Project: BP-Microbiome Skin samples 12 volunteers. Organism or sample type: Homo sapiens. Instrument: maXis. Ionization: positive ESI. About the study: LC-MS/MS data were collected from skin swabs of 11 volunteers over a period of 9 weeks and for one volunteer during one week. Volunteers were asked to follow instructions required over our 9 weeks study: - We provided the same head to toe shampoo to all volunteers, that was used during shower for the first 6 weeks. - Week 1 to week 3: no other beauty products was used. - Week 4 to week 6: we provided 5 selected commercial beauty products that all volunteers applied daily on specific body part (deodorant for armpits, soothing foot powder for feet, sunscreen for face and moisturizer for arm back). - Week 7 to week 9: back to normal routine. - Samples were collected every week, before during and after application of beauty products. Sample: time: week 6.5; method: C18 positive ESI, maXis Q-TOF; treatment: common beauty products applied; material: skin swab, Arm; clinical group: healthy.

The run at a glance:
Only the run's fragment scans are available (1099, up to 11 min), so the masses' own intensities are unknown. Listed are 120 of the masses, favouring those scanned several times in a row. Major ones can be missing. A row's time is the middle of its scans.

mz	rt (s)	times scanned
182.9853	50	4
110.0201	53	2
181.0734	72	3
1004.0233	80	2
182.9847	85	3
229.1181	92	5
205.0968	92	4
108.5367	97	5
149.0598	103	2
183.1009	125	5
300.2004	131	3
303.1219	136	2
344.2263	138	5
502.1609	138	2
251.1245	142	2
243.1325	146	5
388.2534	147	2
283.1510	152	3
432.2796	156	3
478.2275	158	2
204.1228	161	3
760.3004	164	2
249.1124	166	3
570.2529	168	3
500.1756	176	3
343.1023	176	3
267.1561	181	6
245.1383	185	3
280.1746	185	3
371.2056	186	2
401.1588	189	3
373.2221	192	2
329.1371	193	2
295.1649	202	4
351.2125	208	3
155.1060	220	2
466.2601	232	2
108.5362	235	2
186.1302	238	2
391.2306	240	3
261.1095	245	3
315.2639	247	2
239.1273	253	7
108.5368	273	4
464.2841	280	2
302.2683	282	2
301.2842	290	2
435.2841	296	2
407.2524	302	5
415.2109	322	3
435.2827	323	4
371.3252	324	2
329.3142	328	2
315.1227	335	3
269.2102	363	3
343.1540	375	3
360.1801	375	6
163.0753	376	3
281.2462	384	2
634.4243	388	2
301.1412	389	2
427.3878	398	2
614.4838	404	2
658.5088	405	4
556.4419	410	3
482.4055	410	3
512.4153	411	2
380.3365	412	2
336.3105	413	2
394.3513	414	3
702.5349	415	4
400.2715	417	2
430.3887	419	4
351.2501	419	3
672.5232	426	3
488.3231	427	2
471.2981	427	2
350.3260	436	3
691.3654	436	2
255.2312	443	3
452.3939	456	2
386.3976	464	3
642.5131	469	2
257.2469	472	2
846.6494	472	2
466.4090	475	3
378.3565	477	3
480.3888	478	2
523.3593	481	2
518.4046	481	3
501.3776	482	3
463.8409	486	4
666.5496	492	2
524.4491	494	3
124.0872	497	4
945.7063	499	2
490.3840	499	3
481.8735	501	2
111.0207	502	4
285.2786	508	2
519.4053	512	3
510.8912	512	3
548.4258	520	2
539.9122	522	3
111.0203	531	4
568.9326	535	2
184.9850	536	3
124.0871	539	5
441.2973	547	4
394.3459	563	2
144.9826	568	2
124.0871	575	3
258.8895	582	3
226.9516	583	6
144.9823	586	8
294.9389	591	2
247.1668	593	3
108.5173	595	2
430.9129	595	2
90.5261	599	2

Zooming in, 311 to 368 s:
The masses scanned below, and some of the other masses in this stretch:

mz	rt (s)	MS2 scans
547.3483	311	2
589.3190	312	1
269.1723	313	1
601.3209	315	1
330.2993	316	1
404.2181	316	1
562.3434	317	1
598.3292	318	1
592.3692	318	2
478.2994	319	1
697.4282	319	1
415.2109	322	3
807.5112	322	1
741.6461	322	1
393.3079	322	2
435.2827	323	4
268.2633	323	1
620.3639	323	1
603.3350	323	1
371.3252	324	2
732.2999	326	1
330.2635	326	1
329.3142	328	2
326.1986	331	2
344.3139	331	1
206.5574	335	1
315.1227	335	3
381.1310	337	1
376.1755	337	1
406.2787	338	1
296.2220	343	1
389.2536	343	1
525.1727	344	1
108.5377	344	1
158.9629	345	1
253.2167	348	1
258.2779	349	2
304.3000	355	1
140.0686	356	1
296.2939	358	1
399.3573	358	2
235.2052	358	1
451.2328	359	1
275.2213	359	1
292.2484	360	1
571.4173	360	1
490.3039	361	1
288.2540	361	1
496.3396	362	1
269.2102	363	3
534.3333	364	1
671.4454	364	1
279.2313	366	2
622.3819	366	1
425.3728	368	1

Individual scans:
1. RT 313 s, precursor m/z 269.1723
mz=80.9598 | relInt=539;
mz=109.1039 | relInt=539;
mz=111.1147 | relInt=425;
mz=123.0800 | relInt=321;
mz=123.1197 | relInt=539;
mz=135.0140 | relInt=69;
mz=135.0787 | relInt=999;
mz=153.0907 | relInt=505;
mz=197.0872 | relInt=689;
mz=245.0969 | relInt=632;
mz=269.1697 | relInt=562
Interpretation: Best ion formula, uncertain: C13H26NaO4+. Another ion of the same compound would help confirm this. Much of the strong signal is not assigned to this ion.

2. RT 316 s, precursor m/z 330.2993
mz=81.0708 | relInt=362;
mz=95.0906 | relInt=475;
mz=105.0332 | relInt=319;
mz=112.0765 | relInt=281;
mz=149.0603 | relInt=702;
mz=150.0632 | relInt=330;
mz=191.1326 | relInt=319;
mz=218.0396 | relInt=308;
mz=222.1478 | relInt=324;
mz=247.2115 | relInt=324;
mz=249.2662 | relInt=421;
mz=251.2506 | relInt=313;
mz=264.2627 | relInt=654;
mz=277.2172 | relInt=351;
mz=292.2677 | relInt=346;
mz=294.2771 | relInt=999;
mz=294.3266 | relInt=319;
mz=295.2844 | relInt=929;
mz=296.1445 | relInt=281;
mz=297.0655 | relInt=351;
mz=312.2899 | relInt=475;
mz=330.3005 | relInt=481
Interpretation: Best ion formula, uncertain: C19H40NO3+. Much of the strong signal is not assigned to this ion.

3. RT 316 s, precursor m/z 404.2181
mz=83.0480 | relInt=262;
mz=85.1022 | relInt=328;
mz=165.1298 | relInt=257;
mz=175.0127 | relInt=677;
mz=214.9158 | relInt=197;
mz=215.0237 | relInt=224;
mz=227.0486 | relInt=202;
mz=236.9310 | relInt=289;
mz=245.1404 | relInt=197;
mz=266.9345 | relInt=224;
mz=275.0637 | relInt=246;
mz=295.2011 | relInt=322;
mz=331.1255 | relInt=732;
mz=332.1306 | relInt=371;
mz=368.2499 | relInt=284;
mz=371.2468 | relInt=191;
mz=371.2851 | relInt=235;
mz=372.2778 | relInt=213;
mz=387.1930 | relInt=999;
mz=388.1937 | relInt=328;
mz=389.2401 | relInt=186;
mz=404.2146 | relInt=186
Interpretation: Best ion formula, uncertain: C21H30N3O5+. Another ion of the same compound would help confirm this. Confidence 0.65.
Peak formulas, by exact mass:
85.1022 C6H13+
275.0637 C13H11N2O5+
295.2011 C16H27N2O3+
331.1255 C17H19N2O5+ loss of C4H11N
387.1930 C21H27N2O5+ loss of NH3
404.2146 C21H30N3O5+ precursor

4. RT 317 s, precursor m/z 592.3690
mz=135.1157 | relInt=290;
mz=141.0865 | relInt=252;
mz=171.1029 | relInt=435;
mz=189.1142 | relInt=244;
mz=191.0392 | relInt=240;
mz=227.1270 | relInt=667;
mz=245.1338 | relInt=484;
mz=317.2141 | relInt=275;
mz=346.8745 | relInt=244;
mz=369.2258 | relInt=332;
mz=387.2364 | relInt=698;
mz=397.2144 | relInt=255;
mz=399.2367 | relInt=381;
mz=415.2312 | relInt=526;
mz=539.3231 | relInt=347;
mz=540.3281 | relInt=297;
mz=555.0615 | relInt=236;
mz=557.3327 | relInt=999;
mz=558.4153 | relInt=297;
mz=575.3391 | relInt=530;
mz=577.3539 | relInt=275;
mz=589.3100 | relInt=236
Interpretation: Best ion formula, uncertain: C29H54NO11+. Another ion of the same compound would help confirm this. Confidence 0.68.
Peak formulas, by exact mass:
135.1157 C10H15+
171.1029 C9H15O3+
227.1270 C12H19O4+
245.1338 C19H17+
369.2258 C20H33O6+
387.2364 C20H35O7+
399.2367 C21H35O7+
415.2312 C21H35O8+
539.3231 C29H47O9+ loss of 2 H2O + NH3
557.3327 C29H49O10+ loss of H2O + NH3
575.3391 C29H51O11+ loss of NH3

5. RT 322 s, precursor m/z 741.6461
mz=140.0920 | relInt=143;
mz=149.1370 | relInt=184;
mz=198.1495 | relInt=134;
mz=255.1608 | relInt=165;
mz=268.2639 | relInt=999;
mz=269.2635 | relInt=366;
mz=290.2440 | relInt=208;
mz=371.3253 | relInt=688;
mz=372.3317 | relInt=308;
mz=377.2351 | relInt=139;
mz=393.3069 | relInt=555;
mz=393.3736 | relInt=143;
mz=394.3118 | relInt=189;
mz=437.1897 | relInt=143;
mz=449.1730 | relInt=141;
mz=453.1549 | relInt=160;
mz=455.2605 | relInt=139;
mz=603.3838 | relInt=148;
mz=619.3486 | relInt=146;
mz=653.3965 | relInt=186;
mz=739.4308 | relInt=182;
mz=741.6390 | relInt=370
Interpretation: Best ion formula, uncertain: C42H85N4O6+. This scan alone may not settle the call. Confidence 0.79.
Peak formulas, by exact mass:
198.1495 C11H20NO2+
268.2639 C17H34NO+
290.2440 C14H32N3O3+
371.3253 C21H43N2O3+
393.3069 C18H41N4O5+
393.3736 C26H49O2+
741.6390 C42H85N4O6+ precursor

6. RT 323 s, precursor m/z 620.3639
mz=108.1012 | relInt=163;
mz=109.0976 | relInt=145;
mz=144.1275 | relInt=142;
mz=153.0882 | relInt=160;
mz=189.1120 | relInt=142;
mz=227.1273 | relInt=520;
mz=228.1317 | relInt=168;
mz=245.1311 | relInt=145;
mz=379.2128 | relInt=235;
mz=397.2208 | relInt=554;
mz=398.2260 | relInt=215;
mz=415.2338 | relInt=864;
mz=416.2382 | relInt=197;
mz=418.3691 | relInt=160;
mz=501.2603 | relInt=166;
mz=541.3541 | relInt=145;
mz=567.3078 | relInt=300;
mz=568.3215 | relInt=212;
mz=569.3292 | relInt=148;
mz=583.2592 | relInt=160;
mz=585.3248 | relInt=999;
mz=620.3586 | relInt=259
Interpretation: Best ion formula, uncertain: C30H54NO12+. Another ion of the same compound would help confirm this. Confidence 0.74.
Peak formulas, by exact mass:
189.1120 C9H17O4+
227.1273 C12H19O4+
245.1311 C19H17+
397.2208 C21H33O7+
415.2338 C21H35O8+
418.3691 C27H48NO2+
585.3248 C30H49O11+ loss of H2O + NH3
620.3586 C30H54NO12+ precursor

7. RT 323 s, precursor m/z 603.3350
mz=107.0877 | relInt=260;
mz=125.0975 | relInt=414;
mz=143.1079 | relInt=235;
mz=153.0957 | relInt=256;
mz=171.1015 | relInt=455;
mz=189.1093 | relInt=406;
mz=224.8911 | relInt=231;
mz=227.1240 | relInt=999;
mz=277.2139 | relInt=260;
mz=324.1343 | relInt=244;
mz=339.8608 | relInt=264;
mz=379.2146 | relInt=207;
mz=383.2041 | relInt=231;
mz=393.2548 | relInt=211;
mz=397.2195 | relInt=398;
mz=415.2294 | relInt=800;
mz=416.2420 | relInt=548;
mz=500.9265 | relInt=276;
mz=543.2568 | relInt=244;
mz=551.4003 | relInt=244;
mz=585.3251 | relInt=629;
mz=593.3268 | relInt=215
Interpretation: Best ion formula, uncertain: C30H51O12+. This scan alone may not settle the call.

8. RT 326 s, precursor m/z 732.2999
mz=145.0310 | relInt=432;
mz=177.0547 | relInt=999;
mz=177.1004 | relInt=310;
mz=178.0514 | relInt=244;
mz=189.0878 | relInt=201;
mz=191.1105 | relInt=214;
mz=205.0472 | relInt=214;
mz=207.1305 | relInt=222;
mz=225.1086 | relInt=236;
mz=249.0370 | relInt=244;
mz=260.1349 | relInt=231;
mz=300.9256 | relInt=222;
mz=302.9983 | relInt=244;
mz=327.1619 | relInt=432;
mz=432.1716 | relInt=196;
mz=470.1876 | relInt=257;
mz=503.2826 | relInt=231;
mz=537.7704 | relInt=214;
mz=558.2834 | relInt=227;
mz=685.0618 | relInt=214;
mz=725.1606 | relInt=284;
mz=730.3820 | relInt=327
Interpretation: Best ion formula, uncertain: C40H46NO12+. Another ion of the same compound would help confirm this. Confidence 0.68.
Peak formulas, by exact mass:
177.0547 C10H9O3+
249.0370 C12H9O6+
302.9983 C10H7O11+
558.2834 C34H40NO6+

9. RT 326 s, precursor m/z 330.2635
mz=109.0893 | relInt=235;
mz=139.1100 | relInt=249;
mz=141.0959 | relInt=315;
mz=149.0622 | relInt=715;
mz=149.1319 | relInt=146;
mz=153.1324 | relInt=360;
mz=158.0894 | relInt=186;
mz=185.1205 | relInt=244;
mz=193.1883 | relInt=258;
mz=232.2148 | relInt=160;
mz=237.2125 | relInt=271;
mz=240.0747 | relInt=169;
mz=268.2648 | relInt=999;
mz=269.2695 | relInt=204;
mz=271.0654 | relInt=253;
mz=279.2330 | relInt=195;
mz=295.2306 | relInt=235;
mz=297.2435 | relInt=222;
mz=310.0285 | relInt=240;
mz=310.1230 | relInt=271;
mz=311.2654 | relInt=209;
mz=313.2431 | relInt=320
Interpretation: Best ion formula, uncertain: C18H36NO4+. Much of the strong signal is not assigned to this ion.

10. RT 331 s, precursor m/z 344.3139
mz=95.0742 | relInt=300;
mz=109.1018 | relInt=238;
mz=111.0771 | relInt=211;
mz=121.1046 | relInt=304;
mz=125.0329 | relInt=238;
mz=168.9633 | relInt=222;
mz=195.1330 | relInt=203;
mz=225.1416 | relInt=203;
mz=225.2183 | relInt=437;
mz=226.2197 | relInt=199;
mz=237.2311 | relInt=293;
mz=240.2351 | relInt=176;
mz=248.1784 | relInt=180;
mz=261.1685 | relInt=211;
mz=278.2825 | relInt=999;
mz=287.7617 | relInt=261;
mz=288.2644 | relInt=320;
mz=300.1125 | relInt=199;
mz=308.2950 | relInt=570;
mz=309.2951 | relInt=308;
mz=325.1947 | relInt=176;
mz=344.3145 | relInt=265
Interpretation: Best ion formula, uncertain: C20H42NO3+. Much of the strong signal is not assigned to this ion.

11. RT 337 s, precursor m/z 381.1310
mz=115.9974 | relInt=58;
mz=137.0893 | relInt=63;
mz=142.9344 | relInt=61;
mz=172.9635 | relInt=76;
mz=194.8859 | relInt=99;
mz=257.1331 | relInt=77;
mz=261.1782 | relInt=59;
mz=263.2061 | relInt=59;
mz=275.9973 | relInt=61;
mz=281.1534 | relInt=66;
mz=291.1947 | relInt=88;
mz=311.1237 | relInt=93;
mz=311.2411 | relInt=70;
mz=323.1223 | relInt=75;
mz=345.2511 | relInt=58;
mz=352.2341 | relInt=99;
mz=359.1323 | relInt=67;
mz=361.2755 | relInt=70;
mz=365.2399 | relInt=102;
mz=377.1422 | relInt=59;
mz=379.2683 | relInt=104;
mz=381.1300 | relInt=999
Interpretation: Best ion formula, uncertain: C20H22NaO6+. Another ion of the same compound would help confirm this.

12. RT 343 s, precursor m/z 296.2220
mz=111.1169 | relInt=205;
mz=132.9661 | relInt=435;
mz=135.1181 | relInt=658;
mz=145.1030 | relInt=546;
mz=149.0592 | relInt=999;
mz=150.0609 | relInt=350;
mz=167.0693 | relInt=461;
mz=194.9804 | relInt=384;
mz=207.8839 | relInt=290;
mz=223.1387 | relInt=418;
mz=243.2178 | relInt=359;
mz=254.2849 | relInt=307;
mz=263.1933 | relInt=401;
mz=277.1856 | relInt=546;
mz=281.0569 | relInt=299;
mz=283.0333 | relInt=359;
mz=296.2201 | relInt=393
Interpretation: Best ion formula, uncertain: C17H30NO3+. Much of the strong signal is not assigned to this ion.

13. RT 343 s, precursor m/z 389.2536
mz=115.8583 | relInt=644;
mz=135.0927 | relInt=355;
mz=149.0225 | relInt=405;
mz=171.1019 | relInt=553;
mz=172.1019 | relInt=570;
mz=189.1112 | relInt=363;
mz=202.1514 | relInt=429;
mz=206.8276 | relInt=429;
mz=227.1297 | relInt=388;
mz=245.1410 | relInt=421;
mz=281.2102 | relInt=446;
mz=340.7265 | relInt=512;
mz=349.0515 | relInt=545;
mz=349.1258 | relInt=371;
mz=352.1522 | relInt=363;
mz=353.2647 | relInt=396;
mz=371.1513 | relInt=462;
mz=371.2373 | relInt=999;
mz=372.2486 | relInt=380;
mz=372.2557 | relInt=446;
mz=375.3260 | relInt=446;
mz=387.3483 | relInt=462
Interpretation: Best ion formula, uncertain: C20H37O7+. Another ion of the same compound would help confirm this. Much of the strong signal is not assigned to this ion.

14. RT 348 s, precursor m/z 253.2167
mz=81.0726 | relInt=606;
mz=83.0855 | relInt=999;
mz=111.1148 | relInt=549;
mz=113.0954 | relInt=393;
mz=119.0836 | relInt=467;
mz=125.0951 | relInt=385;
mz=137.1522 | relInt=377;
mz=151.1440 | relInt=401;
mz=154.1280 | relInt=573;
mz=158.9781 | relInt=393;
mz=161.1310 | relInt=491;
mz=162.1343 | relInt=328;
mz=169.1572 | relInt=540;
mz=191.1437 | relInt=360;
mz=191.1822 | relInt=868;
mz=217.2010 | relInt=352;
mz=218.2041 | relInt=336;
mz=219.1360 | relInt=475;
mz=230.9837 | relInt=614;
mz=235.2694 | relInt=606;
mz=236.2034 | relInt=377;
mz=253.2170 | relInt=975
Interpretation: Best ion formula, uncertain: C16H29O2+. Much of the strong signal is not assigned to this ion.

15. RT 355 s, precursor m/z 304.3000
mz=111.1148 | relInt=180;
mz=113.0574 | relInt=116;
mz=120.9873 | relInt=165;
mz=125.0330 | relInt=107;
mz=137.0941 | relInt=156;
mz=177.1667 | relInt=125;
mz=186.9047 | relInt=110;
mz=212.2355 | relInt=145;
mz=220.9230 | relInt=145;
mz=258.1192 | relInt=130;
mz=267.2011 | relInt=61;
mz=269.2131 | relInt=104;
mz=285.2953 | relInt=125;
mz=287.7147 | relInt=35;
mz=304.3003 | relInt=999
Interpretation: Ion formula C21H38N+; adduct and structure open. This scan alone may not settle the call. Much of the strong signal is not assigned to this ion.

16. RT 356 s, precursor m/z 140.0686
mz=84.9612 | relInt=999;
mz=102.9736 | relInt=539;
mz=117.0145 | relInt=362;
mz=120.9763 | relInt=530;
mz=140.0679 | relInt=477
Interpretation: Best ion formula, uncertain: C5H11NNaO2+. Another ion of the same compound would help confirm this. Much of the strong signal is not assigned to this ion.

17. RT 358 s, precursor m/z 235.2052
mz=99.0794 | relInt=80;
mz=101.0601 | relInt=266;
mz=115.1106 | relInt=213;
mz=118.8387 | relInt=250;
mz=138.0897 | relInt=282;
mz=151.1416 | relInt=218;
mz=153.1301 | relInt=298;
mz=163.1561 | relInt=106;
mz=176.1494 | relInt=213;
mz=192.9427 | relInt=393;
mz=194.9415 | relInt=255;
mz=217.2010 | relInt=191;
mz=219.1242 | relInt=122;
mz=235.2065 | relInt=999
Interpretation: Best ion formula, uncertain: C16H27O+. This scan alone may not settle the call. Much of the strong signal is not assigned to this ion.

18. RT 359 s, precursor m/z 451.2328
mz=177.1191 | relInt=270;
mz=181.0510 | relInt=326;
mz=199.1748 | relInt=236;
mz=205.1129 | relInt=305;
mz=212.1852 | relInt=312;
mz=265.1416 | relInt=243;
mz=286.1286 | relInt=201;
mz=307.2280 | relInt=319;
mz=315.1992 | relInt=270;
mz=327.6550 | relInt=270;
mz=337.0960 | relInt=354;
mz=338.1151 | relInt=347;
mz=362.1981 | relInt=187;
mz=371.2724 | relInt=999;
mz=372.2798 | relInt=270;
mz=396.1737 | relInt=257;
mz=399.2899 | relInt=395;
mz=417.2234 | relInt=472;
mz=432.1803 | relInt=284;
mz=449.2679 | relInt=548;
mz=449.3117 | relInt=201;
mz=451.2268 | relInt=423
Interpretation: Best ion formula, uncertain: C19H40NaO8S+. Another ion of the same compound would help confirm this. Much of the strong signal is not assigned to this ion.

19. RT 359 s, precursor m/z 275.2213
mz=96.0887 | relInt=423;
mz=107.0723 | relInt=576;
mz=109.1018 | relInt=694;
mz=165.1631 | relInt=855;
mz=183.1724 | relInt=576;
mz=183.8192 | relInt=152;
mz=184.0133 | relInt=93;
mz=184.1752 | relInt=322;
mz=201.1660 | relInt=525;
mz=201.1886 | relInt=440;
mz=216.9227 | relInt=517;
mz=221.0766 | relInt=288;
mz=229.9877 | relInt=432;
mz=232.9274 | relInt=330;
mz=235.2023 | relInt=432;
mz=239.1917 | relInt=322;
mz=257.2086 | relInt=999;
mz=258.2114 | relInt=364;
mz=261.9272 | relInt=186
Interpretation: [M+H]+ of MG 12:0, C15H30O4. Much of the strong signal is not assigned to this ion.

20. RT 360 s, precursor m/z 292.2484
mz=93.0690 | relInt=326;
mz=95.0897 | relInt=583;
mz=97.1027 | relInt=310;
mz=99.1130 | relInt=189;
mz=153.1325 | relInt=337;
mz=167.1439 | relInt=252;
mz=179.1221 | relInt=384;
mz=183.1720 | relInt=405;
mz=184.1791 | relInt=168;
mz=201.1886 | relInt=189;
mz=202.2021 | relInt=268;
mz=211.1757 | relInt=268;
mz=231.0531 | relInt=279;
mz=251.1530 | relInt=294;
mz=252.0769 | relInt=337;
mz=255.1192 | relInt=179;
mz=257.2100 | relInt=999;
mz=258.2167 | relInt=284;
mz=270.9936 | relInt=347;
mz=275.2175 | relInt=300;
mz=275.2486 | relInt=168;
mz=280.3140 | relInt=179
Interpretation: Appears at about the same time as scan 19, and together they fit one molecule, C15H30O4, as [M+H]+ there and [M+NH4]+ here. Probably MG 12:0, C15H30O4, as [M+NH4]+. Much of the strong signal is not assigned to this ion.

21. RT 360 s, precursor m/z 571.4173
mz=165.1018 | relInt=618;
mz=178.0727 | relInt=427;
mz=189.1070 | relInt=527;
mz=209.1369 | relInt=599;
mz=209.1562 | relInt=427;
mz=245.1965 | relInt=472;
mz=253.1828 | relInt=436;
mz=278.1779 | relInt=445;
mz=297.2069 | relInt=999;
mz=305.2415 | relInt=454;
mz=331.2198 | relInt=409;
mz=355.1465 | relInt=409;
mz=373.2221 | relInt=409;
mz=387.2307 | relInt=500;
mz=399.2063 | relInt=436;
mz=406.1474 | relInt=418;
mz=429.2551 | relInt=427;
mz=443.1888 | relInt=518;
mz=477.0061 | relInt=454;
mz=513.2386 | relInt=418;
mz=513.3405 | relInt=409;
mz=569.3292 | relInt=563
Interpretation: Comes out with scan 19, and the two masses fit one molecule, C15H30O4, as [M+H]+ there and [2M+Na]+ here. That would make the ion C30H60NaO8+.

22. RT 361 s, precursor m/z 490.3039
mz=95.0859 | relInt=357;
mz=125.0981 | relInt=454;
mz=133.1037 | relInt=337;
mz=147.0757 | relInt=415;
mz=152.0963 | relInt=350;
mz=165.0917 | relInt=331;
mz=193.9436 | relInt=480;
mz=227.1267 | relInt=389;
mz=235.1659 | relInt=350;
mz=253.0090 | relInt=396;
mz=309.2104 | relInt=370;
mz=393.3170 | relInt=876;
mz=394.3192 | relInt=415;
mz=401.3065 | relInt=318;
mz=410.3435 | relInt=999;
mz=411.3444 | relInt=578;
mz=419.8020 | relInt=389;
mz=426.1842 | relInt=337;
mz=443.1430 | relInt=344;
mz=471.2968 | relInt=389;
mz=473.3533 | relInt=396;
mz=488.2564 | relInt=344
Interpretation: Ion formula C21H48NO9S+; adduct and structure open. This scan alone may not settle the call. Much of the strong signal is not assigned to this ion.

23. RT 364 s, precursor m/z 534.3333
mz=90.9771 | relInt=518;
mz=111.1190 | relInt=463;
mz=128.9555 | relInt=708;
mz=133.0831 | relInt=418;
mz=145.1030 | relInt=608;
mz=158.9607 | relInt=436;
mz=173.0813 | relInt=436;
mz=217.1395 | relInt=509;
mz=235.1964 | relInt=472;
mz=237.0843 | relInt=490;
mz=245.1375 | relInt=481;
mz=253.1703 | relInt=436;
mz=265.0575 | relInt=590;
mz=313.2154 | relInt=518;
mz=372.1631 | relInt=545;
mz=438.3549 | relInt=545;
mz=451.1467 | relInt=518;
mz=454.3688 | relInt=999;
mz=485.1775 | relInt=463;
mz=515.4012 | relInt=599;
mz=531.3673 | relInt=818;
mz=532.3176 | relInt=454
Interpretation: Best ion formula, uncertain: C23H52NO10S+. This scan alone may not settle the call.

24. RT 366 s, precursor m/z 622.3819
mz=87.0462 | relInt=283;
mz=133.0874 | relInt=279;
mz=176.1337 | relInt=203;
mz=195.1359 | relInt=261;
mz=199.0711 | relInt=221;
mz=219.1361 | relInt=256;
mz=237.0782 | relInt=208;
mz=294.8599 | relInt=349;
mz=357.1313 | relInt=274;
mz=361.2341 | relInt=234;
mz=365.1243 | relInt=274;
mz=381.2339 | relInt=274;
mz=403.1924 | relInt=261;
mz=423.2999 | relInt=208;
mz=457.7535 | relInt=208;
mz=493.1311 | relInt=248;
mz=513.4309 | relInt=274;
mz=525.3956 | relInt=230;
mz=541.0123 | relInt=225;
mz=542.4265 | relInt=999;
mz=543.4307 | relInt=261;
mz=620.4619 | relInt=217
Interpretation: Losses from the precursor: SO3 to 542.4265. No confident formula. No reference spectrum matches.

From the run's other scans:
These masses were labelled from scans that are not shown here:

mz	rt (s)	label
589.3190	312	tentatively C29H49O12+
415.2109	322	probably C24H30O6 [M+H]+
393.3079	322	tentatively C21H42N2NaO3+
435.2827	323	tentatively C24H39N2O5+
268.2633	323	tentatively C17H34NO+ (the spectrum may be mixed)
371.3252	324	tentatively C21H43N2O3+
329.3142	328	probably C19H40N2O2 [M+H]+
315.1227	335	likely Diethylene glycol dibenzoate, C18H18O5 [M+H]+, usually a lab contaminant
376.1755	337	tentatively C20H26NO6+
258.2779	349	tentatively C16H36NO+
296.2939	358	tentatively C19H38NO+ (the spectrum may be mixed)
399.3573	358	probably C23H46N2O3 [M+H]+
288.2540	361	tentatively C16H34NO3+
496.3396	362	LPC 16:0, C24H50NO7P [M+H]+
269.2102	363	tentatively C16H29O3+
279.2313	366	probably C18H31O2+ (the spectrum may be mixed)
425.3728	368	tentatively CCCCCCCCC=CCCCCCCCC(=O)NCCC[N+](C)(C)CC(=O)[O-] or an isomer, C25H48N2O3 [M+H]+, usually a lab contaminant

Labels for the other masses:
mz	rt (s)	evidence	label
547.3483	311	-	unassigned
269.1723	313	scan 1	tentatively C13H26NaO4+ (the spectrum may be mixed)
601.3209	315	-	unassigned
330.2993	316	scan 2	tentatively C19H40NO3+ (the spectrum may be mixed)
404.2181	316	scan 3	tentatively C21H30N3O5+
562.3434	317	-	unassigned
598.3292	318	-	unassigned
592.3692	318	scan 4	tentatively C29H54NO11+
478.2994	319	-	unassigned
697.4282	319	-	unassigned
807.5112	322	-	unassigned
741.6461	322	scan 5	tentatively C42H85N4O6+
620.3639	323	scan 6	tentatively C30H54NO12+
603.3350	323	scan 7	tentatively C30H51O12+
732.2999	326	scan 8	tentatively C40H46NO12+
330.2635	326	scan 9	tentatively C18H36NO4+ (the spectrum may be mixed)
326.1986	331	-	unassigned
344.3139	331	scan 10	tentatively C20H42NO3+ (the spectrum may be mixed)
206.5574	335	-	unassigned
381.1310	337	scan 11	tentatively C20H22NaO6+
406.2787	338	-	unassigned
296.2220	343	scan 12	tentatively C17H30NO3+ (the spectrum may be mixed)
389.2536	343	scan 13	tentatively C20H37O7+ (the spectrum may be mixed)
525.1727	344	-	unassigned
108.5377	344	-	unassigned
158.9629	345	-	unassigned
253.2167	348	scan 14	tentatively C16H29O2+ (the spectrum may be mixed)
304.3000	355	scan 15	probably C21H38N+ (the spectrum may be mixed)
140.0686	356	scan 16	tentatively C5H11NNaO2+ (the spectrum may be mixed)
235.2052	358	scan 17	tentatively C16H27O+ (the spectrum may be mixed)
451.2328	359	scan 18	tentatively C19H40NaO8S+ (the spectrum may be mixed)
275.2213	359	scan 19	likely MG 12:0, C15H30O4 [M+H]+ (the spectrum may be mixed)
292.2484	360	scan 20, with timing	probably [M+NH4]+ of the molecule that gives 275.2213 (likely MG 12:0)
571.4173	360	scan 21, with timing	probably [2M+Na]+ of the molecule that gives 275.2213 (likely MG 12:0)
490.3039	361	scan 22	probably C21H48NO9S+ (the spectrum may be mixed)
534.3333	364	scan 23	tentatively C23H52NO10S+
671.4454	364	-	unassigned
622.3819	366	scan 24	unassigned

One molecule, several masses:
- At 359 s, 3 masses probably come from one molecule, likely MG 12:0 (C15H30O4): 275.2213 [M+H]+, 292.2484 [M+NH4]+ and 571.4173 [2M+Na]+.